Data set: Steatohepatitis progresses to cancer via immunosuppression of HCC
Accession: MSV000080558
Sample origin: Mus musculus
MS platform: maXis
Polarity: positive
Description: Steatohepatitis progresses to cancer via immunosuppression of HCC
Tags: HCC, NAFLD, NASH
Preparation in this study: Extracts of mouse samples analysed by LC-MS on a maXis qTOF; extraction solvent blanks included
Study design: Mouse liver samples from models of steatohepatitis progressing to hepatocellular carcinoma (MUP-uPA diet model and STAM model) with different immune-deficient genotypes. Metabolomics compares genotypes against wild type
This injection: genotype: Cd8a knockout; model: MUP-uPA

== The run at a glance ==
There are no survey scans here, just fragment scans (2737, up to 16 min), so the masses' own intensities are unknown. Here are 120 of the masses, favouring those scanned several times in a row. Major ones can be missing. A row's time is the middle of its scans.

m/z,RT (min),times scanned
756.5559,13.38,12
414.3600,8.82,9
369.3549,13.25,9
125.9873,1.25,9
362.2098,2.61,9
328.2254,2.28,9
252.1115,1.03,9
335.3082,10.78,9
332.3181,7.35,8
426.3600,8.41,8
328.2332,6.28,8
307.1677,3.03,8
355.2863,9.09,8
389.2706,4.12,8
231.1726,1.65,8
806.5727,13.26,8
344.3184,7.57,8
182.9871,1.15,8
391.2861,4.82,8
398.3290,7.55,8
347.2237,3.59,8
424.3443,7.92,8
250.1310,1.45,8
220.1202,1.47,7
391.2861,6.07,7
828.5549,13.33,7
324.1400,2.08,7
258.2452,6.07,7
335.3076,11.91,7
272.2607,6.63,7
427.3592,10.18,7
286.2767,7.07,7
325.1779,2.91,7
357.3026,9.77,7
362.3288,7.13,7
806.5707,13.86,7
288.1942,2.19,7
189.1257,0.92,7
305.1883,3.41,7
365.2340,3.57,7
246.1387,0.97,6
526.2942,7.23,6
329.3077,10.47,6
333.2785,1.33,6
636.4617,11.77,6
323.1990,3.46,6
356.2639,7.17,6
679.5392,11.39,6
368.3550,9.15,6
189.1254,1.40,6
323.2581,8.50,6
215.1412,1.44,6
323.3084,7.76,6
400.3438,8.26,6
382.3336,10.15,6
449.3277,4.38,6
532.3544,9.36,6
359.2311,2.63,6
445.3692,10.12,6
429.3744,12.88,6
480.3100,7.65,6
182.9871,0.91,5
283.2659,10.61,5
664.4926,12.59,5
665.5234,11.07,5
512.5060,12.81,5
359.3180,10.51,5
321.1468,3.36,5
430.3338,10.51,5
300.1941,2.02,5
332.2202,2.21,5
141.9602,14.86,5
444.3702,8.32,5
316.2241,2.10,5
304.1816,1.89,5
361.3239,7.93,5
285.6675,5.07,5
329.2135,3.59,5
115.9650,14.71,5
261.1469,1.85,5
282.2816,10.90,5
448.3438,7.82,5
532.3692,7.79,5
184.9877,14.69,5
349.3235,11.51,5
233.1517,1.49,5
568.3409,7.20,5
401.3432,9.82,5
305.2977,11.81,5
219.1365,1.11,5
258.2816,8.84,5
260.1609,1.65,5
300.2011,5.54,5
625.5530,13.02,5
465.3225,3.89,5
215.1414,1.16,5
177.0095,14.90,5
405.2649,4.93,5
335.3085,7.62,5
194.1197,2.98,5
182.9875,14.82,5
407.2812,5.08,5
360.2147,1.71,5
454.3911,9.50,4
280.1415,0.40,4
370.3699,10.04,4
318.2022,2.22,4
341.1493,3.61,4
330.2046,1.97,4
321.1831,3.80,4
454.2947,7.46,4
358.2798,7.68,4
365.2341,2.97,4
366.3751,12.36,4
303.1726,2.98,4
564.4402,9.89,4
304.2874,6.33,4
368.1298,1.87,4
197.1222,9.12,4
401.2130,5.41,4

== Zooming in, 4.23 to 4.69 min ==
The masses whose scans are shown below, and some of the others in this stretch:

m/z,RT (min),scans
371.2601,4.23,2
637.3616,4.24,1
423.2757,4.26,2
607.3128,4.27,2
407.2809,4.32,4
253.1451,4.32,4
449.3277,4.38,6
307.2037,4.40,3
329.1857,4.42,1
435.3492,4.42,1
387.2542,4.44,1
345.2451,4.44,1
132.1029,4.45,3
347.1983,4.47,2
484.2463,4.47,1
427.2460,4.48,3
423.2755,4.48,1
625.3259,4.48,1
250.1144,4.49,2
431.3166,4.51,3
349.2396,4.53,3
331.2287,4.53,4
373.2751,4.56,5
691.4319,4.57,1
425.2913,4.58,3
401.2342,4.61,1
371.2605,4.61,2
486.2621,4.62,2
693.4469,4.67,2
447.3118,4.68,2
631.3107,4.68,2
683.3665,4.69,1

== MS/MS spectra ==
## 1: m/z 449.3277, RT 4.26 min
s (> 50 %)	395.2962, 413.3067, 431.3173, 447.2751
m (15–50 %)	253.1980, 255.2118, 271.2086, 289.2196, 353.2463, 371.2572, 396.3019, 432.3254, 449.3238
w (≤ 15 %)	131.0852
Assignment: Composition C27H45O5+; not identified further. Likely class: Steroids and steroid derivatives. A better scan would help confirm this.
Fragment ions:
  m/z 131.0852 C10H11+
  m/z 255.2118 C19H27+
  m/z 271.2086 C19H27O+
  m/z 289.2196 C19H29O2+
  m/z 353.2463 C24H33O2+
  m/z 371.2572 C24H35O3+
  m/z 395.2962 C27H39O2+ (loss of 3 H2O)
  m/z 413.3067 C27H41O3+ (loss of 2 H2O)
  m/z 431.3173 C27H43O4+ (loss of H2O)

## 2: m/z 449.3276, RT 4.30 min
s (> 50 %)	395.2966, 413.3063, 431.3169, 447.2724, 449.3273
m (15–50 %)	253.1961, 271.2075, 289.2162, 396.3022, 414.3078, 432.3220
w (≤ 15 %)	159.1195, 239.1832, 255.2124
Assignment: Composition C27H45O5+; not identified further. Likely class: Steroids and steroid derivatives.
Fragment ions:
  m/z 159.1195 C12H15+
  m/z 239.1832 C18H23+
  m/z 255.2124 C19H27+
  m/z 271.2075 C19H27O+
  m/z 289.2162 C19H29O2+
  m/z 395.2966 C27H39O2+ (loss of 3 H2O)
  m/z 413.3063 C27H41O3+ (loss of 2 H2O)
  m/z 431.3169 C27H43O4+ (loss of H2O)
  m/z 449.3273 precursor

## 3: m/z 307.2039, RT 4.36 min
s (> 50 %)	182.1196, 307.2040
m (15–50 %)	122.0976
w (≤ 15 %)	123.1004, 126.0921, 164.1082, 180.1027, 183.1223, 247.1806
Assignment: Best ion formula, uncertain: C17H27N2O3+.
Fragment ions:
  m/z 122.0976 C8H12N+
  m/z 126.0921 C7H12NO+
  m/z 164.1082 C10H14NO+
  m/z 180.1027 C10H14NO2+
  m/z 182.1196 C10H16NO2+
  m/z 247.1806 C15H23N2O+ (loss of C2H4O2)
  m/z 307.2040 precursor

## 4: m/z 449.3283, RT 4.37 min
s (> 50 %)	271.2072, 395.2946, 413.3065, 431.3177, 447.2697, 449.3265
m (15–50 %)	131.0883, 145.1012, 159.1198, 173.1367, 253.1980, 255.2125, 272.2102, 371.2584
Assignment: Composition C27H45O5+; not identified further.
Fragment ions:
  m/z 131.0883 C10H11+
  m/z 145.1012 C11H13+
  m/z 159.1198 C12H15+
  m/z 255.2125 C19H27+
  m/z 271.2072 C19H27O+
  m/z 371.2584 C24H35O3+
  m/z 395.2946 C27H39O2+ (loss of 3 H2O)
  m/z 413.3065 C27H41O3+ (loss of 2 H2O)
  m/z 431.3177 C27H43O4+ (loss of H2O)
  m/z 449.3265 precursor

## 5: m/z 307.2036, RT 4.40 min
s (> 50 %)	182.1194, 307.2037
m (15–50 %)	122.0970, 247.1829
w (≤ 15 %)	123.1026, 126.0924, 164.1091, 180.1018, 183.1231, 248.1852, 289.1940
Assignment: Best ion formula, uncertain: C17H27N2O3+.
Fragment ions:
  m/z 122.0970 C8H12N+
  m/z 126.0924 C7H12NO+
  m/z 164.1091 C10H14NO+
  m/z 182.1194 C10H16NO2+
  m/z 247.1829 C15H23N2O+ (loss of C2H4O2)
  m/z 289.1940 C17H25N2O2+ (loss of H2O)
  m/z 307.2037 precursor

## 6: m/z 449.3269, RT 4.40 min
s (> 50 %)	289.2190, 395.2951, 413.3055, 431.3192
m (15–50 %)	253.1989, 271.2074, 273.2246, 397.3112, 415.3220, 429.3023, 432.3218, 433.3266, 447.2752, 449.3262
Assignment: Composition C27H45O5+; not identified further. Likely class: Steroids and steroid derivatives.
Fragment ions:
  m/z 271.2074 C19H27O+
  m/z 273.2246 C19H29O+
  m/z 289.2190 C19H29O2+
  m/z 395.2951 C27H39O2+ (loss of 3 H2O)
  m/z 413.3055 C27H41O3+ (loss of 2 H2O)
  m/z 431.3192 C27H43O4+ (loss of H2O)
  m/z 449.3262 precursor

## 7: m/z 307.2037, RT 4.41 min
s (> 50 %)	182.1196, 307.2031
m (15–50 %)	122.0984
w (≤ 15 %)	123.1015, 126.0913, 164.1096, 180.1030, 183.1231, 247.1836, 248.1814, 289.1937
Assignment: Best ion formula, uncertain: C17H27N2O3+.
Fragment ions:
  m/z 122.0984 C8H12N+
  m/z 164.1096 C10H14NO+
  m/z 180.1030 C10H14NO2+
  m/z 182.1196 C10H16NO2+
  m/z 247.1836 C15H23N2O+ (loss of C2H4O2)
  m/z 289.1937 C17H25N2O2+ (loss of H2O)
  m/z 307.2031 precursor

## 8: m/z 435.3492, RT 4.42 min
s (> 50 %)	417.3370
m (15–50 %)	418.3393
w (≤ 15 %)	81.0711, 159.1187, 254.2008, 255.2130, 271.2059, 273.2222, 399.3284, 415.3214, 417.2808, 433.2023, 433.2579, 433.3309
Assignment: C27H47O4+; most likely C27H46O4 as [M+H]+. No structure assigned.
Fragment ions:
  m/z 81.0711 C6H9+
  m/z 159.1187 C12H15+
  m/z 273.2222 C19H29O+
  m/z 399.3284 C27H43O2+ (loss of 2 H2O)
  m/z 417.3370 C27H45O3+ (loss of H2O)

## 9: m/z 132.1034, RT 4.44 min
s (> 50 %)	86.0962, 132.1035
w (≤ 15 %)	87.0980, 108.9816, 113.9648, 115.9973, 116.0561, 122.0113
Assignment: [M+H]+ of C6H13NO2; a weak lead is Leucine, CC(C)CC(N)C(=O)O or something close to it. Likely class: Carboxylic acids and derivatives.
Fragment ions:
  m/z 86.0962 C5H12N+ (loss of CH2O2)
  m/z 132.1035 precursor

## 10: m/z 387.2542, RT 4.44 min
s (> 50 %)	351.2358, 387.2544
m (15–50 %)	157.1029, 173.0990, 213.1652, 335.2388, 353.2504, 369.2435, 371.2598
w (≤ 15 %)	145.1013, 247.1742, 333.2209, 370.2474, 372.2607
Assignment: Composition C24H35O4+; not identified further. Likely class: Steroids and steroid derivatives.
Fragment ions:
  m/z 145.1013 C11H13+
  m/z 157.1029 C12H13+
  m/z 173.0990 C12H13O+
  m/z 213.1652 C16H21+
  m/z 333.2209 C24H29O+ (loss of 3 H2O)
  m/z 351.2358 C24H31O2+ (loss of 2 H2O)
  m/z 369.2435 C24H33O3+ (loss of H2O)
  m/z 387.2544 precursor

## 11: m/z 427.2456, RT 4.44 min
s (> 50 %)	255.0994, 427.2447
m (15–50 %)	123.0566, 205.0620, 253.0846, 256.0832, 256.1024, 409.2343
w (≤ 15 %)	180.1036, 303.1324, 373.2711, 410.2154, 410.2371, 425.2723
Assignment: Best ion formula, uncertain: C24H36NaO5+. This ion alone may not settle the call.
Fragment ions:
  m/z 253.0846 C14H14NaO3+
  m/z 255.0994 C14H16NaO3+
  m/z 409.2343 C24H34NaO4+ (loss of H2O)
  m/z 427.2447 precursor

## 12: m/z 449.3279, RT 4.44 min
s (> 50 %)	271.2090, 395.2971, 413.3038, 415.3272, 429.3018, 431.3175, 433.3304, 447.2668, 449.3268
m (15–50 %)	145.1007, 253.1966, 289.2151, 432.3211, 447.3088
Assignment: Composition C27H45O5+; not identified further. A better scan would help confirm this.

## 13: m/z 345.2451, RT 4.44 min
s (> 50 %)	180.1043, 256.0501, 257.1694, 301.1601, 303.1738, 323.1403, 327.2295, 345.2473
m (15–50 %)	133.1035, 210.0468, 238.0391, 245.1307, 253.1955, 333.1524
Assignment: No confident match or formula.

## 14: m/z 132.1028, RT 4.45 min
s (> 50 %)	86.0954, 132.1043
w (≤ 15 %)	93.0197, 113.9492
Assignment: C6H14NO2+; most likely C6H13NO2 as [M+H]+. No structure assigned. Likely class: Carboxylic acids and derivatives.
Fragment ions:
  m/z 86.0954 C5H12N+ (loss of CH2O2)
  m/z 132.1043 precursor

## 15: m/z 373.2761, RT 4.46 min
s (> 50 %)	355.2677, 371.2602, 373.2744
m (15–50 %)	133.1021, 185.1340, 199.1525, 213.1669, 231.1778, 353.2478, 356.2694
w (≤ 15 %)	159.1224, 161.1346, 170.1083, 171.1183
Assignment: Best ion formula, uncertain: C24H37O3+.
Fragment ions:
  m/z 133.1021 C10H13+
  m/z 161.1346 C12H17+
  m/z 171.1183 C13H15+
  m/z 185.1340 C14H17+
  m/z 213.1669 C16H21+
  m/z 231.1778 C16H23O+
  m/z 355.2677 C24H35O2+ (loss of H2O)
  m/z 373.2744 precursor

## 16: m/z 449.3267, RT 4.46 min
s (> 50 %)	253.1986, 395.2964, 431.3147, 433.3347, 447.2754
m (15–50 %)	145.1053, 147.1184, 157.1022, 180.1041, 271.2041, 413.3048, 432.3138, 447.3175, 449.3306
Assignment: Best ion formula, uncertain: C27H45O5+.

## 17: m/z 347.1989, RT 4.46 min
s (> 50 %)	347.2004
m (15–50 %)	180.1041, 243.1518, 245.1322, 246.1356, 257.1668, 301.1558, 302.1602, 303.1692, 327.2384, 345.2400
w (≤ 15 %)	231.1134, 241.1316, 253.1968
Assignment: Best ion formula, uncertain: C19H27N2O4+. A better scan would help confirm this.
Fragment ions:
  m/z 180.1041 C10H14NO2+
  m/z 231.1134 C13H15N2O2+
  m/z 243.1518 C15H19N2O+
  m/z 245.1322 C14H17N2O2+
  m/z 257.1668 C16H21N2O+ (loss of C3H6O3)
  m/z 301.1558 C17H21N2O3+ (loss of C2H6O)
  m/z 303.1692 C17H23N2O3+ (loss of C2H4O)
  m/z 347.2004 precursor

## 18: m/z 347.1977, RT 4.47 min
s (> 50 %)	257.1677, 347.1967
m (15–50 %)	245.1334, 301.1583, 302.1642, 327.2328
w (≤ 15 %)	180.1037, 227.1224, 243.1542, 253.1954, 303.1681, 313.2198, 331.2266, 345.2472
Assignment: Best ion formula, uncertain: C19H27N2O4+. A better scan would help confirm this.
Structure candidates for C19H26N2O4 [M+H]+, most likely first:
  CCCCC1C(C(=O)OCC)=C(Nc2ccccc2)C(=O)N1CCO: 0.10
  other: 0.90
Fragment ions:
  m/z 180.1037 C10H14NO2+
  m/z 227.1224 C14H15N2O+
  m/z 257.1677 C16H21N2O+ (loss of C3H6O3)
  m/z 301.1583 C17H21N2O3+ (loss of C2H6O)
  m/z 347.1967 precursor

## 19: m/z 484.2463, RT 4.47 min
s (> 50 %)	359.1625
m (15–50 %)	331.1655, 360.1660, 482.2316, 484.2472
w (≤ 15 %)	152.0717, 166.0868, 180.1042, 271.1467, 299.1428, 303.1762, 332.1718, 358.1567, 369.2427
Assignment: Best ion formula, uncertain: C26H34N3O6+.
Fragment ions:
  m/z 152.0717 C8H10NO2+
  m/z 166.0868 C9H12NO2+
  m/z 180.1042 C10H14NO2+
  m/z 271.1467 C16H19N2O2+
  m/z 299.1428 C17H19N2O3+
  m/z 331.1655 C18H23N2O4+
  m/z 359.1625 C19H23N2O5+
  m/z 369.2427 C24H33O3+
  m/z 484.2472 precursor

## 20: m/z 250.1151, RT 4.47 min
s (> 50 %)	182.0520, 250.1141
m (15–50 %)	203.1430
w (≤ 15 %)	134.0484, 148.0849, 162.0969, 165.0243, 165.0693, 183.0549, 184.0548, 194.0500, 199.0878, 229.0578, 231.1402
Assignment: [M+H]+ of C11H15N5S; best candidate, uncertain: N-(3-methylbut-2-enyl)-2-methylsulfanyl-7H-purin-6-amine, CSc1nc(NCC=C(C)C)c2[nH]cnc2n1.
Structure candidates for C11H15N5S [M+H]+, most likely first:
  N-(3-methylbut-2-enyl)-2-methylsulfanyl-7H-purin-6-amine, CSc1nc(NCC=C(C)C)c2[nH]cnc2n1: 0.56
  other: 0.44
Fragment ions:
  m/z 134.0484 C5H4N5+
  m/z 165.0243 C6H5N4S+ (loss of C5H11N)
  m/z 182.0520 C6H8N5S+ (loss of C5H8)
  m/z 194.0500 C7H8N5S+ (loss of C4H8)
  m/z 250.1141 precursor

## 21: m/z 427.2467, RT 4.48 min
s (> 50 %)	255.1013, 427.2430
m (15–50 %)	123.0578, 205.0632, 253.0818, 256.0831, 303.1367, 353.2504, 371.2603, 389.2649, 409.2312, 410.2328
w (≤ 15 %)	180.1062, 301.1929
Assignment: Mass differences fit C2H2O3 to 353.2504.

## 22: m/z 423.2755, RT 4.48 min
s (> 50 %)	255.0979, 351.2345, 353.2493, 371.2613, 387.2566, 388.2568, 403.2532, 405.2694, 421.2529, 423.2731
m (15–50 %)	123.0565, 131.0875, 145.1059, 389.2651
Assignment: Best ion formula, uncertain: C24H39O6+.

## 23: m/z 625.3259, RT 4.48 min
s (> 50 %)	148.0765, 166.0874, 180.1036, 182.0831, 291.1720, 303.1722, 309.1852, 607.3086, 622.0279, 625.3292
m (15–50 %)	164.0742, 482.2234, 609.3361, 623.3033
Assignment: Best ion formula, uncertain: C33H45N4O8+. This ion alone may not settle the call.
Fragment ions:
  m/z 148.0765 C9H10NO+
  m/z 166.0874 C9H12NO2+
  m/z 180.1036 C10H14NO2+
  m/z 182.0831 C9H12NO3+
  m/z 482.2234 C27H32NO7+
  m/z 625.3292 precursor

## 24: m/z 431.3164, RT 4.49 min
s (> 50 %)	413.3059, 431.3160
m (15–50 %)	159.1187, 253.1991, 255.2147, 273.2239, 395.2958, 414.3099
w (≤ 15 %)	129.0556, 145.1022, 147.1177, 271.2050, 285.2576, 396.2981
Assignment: Composition C27H43O4+; not identified further.
Fragment ions:
  m/z 129.0556 C6H9O3+
  m/z 145.1022 C11H13+
  m/z 147.1177 C11H15+
  m/z 159.1187 C12H15+
  m/z 253.1991 C19H25+
  m/z 255.2147 C19H27+
  m/z 271.2050 C19H27O+
  m/z 273.2239 C19H29O+
  m/z 285.2576 C21H33+
  m/z 395.2958 C27H39O2+ (loss of 2 H2O)
  m/z 413.3059 C27H41O3+ (loss of H2O)
  m/z 431.3160 precursor

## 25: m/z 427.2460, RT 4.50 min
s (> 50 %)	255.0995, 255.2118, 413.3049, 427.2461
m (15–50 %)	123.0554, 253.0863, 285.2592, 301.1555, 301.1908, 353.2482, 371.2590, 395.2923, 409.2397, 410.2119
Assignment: Composition C24H36NaO5+; not identified further. This ion alone may not settle the call.
Fragment ions:
  m/z 253.0863 C14H14NaO3+
  m/z 255.0995 C14H16NaO3+
  m/z 353.2482 C22H34NaO2+ (loss of C2H2O3)
  m/z 409.2397 C24H34NaO4+ (loss of H2O)
  m/z 427.2461 precursor

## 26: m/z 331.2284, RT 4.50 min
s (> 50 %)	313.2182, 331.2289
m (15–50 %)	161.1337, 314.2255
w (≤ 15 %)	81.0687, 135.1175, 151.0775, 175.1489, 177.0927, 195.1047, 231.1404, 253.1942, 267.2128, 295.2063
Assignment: Composition C21H31O3+; not identified further.
Fragment ions:
  m/z 81.0687 C6H9+
  m/z 135.1175 C10H15+
  m/z 151.0775 C9H11O2+
  m/z 161.1337 C12H17+
  m/z 175.1489 C13H19+
  m/z 177.0927 C11H13O2+
  m/z 195.1047 C11H15O3+
  m/z 231.1404 C15H19O2+
  m/z 253.1942 C19H25+ (loss of C2H6O3)
  m/z 267.2128 C20H27+ (loss of CH2O2 + H2O)
  m/z 295.2063 C21H27O+ (loss of 2 H2O)
  m/z 313.2182 C21H29O2+ (loss of H2O)
  m/z 331.2289 precursor

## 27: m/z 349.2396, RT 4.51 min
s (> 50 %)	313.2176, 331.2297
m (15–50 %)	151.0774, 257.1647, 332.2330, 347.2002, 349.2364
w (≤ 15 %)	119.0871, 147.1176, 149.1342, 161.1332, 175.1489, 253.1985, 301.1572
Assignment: C21H33O4+; most likely C21H32O4 as [M+H]+. No structure assigned.
Structure candidates for C21H32O4 [M+H]+, most likely first:
  Alfadolone, CC12CC(=O)C3C(CCC4CC(O)CCC43C)C1CCC2C(=O)CO: 0.26
  CC(=O)C1(O)CCC2C3CCC4CC(O)CCC4(C)C3C(=O)CC21C: 0.08
  other: 0.66
Fragment ions:
  m/z 119.0871 C9H11+
  m/z 147.1176 C11H15+
  m/z 149.1342 C11H17+
  m/z 151.0774 C9H11O2+
  m/z 161.1332 C12H17+
  m/z 175.1489 C13H19+
  m/z 253.1985 C19H25+
  m/z 313.2176 C21H29O2+ (loss of 2 H2O)
  m/z 331.2297 C21H31O3+ (loss of H2O)
  m/z 349.2364 precursor

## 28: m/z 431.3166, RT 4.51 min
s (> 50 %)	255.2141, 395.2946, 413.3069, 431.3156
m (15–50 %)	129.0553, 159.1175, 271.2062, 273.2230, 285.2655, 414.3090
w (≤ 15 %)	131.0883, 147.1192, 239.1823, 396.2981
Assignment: Composition C27H43O4+; not identified further. Likely class: Steroids and steroid derivatives.
Fragment ions:
  m/z 129.0553 C6H9O3+
  m/z 131.0883 C10H11+
  m/z 147.1192 C11H15+
  m/z 159.1175 C12H15+
  m/z 239.1823 C18H23+
  m/z 255.2141 C19H27+
  m/z 271.2062 C19H27O+
  m/z 273.2230 C19H29O+
  m/z 395.2946 C27H39O2+ (loss of 2 H2O)
  m/z 413.3069 C27H41O3+ (loss of H2O)
  m/z 431.3156 precursor

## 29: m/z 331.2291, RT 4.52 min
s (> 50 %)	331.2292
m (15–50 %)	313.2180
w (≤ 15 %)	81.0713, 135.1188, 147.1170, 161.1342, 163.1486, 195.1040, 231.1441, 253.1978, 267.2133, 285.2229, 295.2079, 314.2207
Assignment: Appears at about the same time as scan 27, and the two masses fit one molecule, C21H32O4, as [M+H]+ there and [M+H-H2O]+ here. So this ion is probably C21H31O3+.
Fragment ions:
  m/z 81.0713 C6H9+
  m/z 135.1188 C10H15+
  m/z 147.1170 C11H15+
  m/z 161.1342 C12H17+
  m/z 163.1486 C12H19+
  m/z 195.1040 C11H15O3+
  m/z 253.1978 C19H25+ (loss of C2H6O3)
  m/z 267.2133 C20H27+ (loss of CH2O2 + H2O)
  m/z 285.2229 C20H29O+ (loss of CH2O2)
  m/z 295.2079 C21H27O+ (loss of 2 H2O)
  m/z 313.2180 C21H29O2+ (loss of H2O)
  m/z 331.2292 precursor

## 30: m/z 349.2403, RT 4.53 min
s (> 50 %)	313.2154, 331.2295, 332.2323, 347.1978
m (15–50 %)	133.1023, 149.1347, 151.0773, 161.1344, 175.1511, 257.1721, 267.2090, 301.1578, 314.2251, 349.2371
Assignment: Composition C21H33O4+; not identified further.
Structure candidates for C21H32O4 [M+H]+, most likely first:
  CC(=O)C1(O)CCC2C3CCC4CC(O)CCC4(C)C3C(=O)CC21C: 0.25
  17alpha,21-Dihydroxypregnenolone, CC12CCC(O)CC1=CCC1C2CCC2(C)C1CCC2(O)C(=O)CO: 0.04
  other: 0.71
Fragment ions:
  m/z 133.1023 C10H13+
  m/z 149.1347 C11H17+
  m/z 151.0773 C9H11O2+
  m/z 161.1344 C12H17+
  m/z 175.1511 C13H19+
  m/z 313.2154 C21H29O2+ (loss of 2 H2O)
  m/z 331.2295 C21H31O3+ (loss of H2O)
  m/z 349.2371 precursor

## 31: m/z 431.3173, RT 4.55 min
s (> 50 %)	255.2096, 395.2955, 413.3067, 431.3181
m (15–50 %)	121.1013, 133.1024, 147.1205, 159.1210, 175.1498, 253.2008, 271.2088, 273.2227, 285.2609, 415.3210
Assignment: Composition C27H43O4+; not identified further. Likely class: Steroids and steroid derivatives.
Fragment ions:
  m/z 121.1013 C9H13+
  m/z 133.1024 C10H13+
  m/z 175.1498 C13H19+
  m/z 271.2088 C19H27O+
  m/z 273.2227 C19H29O+
  m/z 285.2609 C21H33+
  m/z 395.2955 C27H39O2+ (loss of 2 H2O)
  m/z 413.3067 C27H41O3+ (loss of H2O)
  m/z 431.3181 precursor

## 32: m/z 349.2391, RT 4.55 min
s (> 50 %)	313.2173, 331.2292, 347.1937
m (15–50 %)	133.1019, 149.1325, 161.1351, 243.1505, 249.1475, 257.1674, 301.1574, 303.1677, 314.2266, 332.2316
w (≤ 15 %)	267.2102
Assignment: Composition C21H33O4+; not identified further.
Structure candidates for C21H32O4 [M+H]+, most likely first:
  Alfadolone, CC12CC(=O)C3C(CCC4CC(O)CCC43C)C1CCC2C(=O)CO: 0.24
  CC(=O)C1(O)CCC2C3CCC4CC(O)CCC4(C)C3C(=O)CC21C: 0.09
  other: 0.67
Fragment ions:
  m/z 133.1019 C10H13+
  m/z 149.1325 C11H17+
  m/z 161.1351 C12H17+
  m/z 249.1475 C15H21O3+
  m/z 267.2102 C20H27+
  m/z 313.2173 C21H29O2+ (loss of 2 H2O)
  m/z 331.2292 C21H31O3+ (loss of H2O)

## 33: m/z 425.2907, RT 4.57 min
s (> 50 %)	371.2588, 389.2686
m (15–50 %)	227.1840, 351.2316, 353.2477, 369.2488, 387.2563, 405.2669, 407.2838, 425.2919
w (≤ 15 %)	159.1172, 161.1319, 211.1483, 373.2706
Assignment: C24H41O6+; most likely C24H40O6 as [M+H]+. No structure assigned. Likely class: Steroids and steroid derivatives.
Fragment ions:
  m/z 159.1172 C12H15+
  m/z 161.1319 C12H17+
  m/z 211.1483 C16H19+
  m/z 353.2477 C24H33O2+
  m/z 371.2588 C24H35O3+ (loss of 3 H2O)
  m/z 389.2686 C24H37O4+ (loss of 2 H2O)
  m/z 407.2838 C24H39O5+ (loss of H2O)
  m/z 425.2919 precursor

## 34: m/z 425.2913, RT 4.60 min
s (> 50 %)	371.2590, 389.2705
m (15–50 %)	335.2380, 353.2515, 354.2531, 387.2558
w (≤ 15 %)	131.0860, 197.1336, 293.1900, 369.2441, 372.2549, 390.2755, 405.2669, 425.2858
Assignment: C24H41O6+; most likely C24H40O6 as [M+H]+. No structure assigned. Likely class: Steroids and steroid derivatives.
Fragment ions:
  m/z 131.0860 C10H11+
  m/z 197.1336 C15H17+
  m/z 293.1900 C21H25O+
  m/z 335.2380 C24H31O+
  m/z 353.2515 C24H33O2+
  m/z 371.2590 C24H35O3+ (loss of 3 H2O)
  m/z 389.2705 C24H37O4+ (loss of 2 H2O)

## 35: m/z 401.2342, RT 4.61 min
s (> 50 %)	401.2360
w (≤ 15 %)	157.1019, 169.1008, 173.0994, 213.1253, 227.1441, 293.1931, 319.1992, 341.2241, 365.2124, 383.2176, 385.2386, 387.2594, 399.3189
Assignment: Best ion formula, uncertain: C24H33O5+.

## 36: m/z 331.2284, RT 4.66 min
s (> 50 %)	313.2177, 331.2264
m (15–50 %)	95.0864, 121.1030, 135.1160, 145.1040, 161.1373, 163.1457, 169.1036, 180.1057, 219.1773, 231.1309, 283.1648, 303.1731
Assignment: Comes out with scan 27, and together they fit one molecule, C21H32O4, as [M+H]+ there and [M+H-H2O]+ here. That would make the ion C21H31O3+.

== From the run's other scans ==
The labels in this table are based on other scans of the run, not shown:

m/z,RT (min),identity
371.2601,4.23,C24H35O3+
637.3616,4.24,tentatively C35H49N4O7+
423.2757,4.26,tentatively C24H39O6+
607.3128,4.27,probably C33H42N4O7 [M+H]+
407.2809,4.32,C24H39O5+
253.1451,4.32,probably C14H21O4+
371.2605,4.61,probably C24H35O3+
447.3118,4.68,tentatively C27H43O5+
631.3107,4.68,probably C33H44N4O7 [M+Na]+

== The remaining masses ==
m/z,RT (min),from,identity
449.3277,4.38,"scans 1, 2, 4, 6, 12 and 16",probably C27H45O5+
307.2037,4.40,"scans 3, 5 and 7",tentatively C17H27N2O3+
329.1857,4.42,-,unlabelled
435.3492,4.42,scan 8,probably C27H46O4 [M+H]+
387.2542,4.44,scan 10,C24H35O4+
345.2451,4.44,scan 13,unlabelled
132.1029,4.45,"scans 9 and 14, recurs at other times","tentatively Leucine or an isomer, C6H13NO2 [M+H]+ (perhaps background, or a peak's tail)"
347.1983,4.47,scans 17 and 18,tentatively C19H27N2O4+
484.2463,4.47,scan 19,tentatively C26H34N3O6+
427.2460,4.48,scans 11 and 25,tentatively C24H36NaO5+
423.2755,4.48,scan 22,tentatively C24H39O6+
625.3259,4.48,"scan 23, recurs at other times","tentatively C33H45N4O8+ (perhaps background, or a peak's tail)"
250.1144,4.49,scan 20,"tentatively N-(3-methylbut-2-enyl)-2-methylsulfanyl-7H-purin-6-amine, C11H15N5S [M+H]+"
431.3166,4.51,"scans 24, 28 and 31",C27H43O4+
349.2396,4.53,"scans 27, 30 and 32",probably C21H32O4 [M+H]+
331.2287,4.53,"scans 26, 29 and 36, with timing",probably [M+H-H2O]+ of the molecule that gives 349.2396 (C21H32O4)
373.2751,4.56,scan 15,tentatively C24H37O3+
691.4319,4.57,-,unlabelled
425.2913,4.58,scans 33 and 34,probably C24H40O6 [M+H]+
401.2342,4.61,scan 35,tentatively C24H33O5+
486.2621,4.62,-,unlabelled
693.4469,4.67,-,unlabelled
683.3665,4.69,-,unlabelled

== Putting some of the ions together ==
- At 4.53 min, 2 masses probably come from one molecule, C21H32O4: 349.2396 [M+H]+ and 331.2287 [M+H-H2O]+.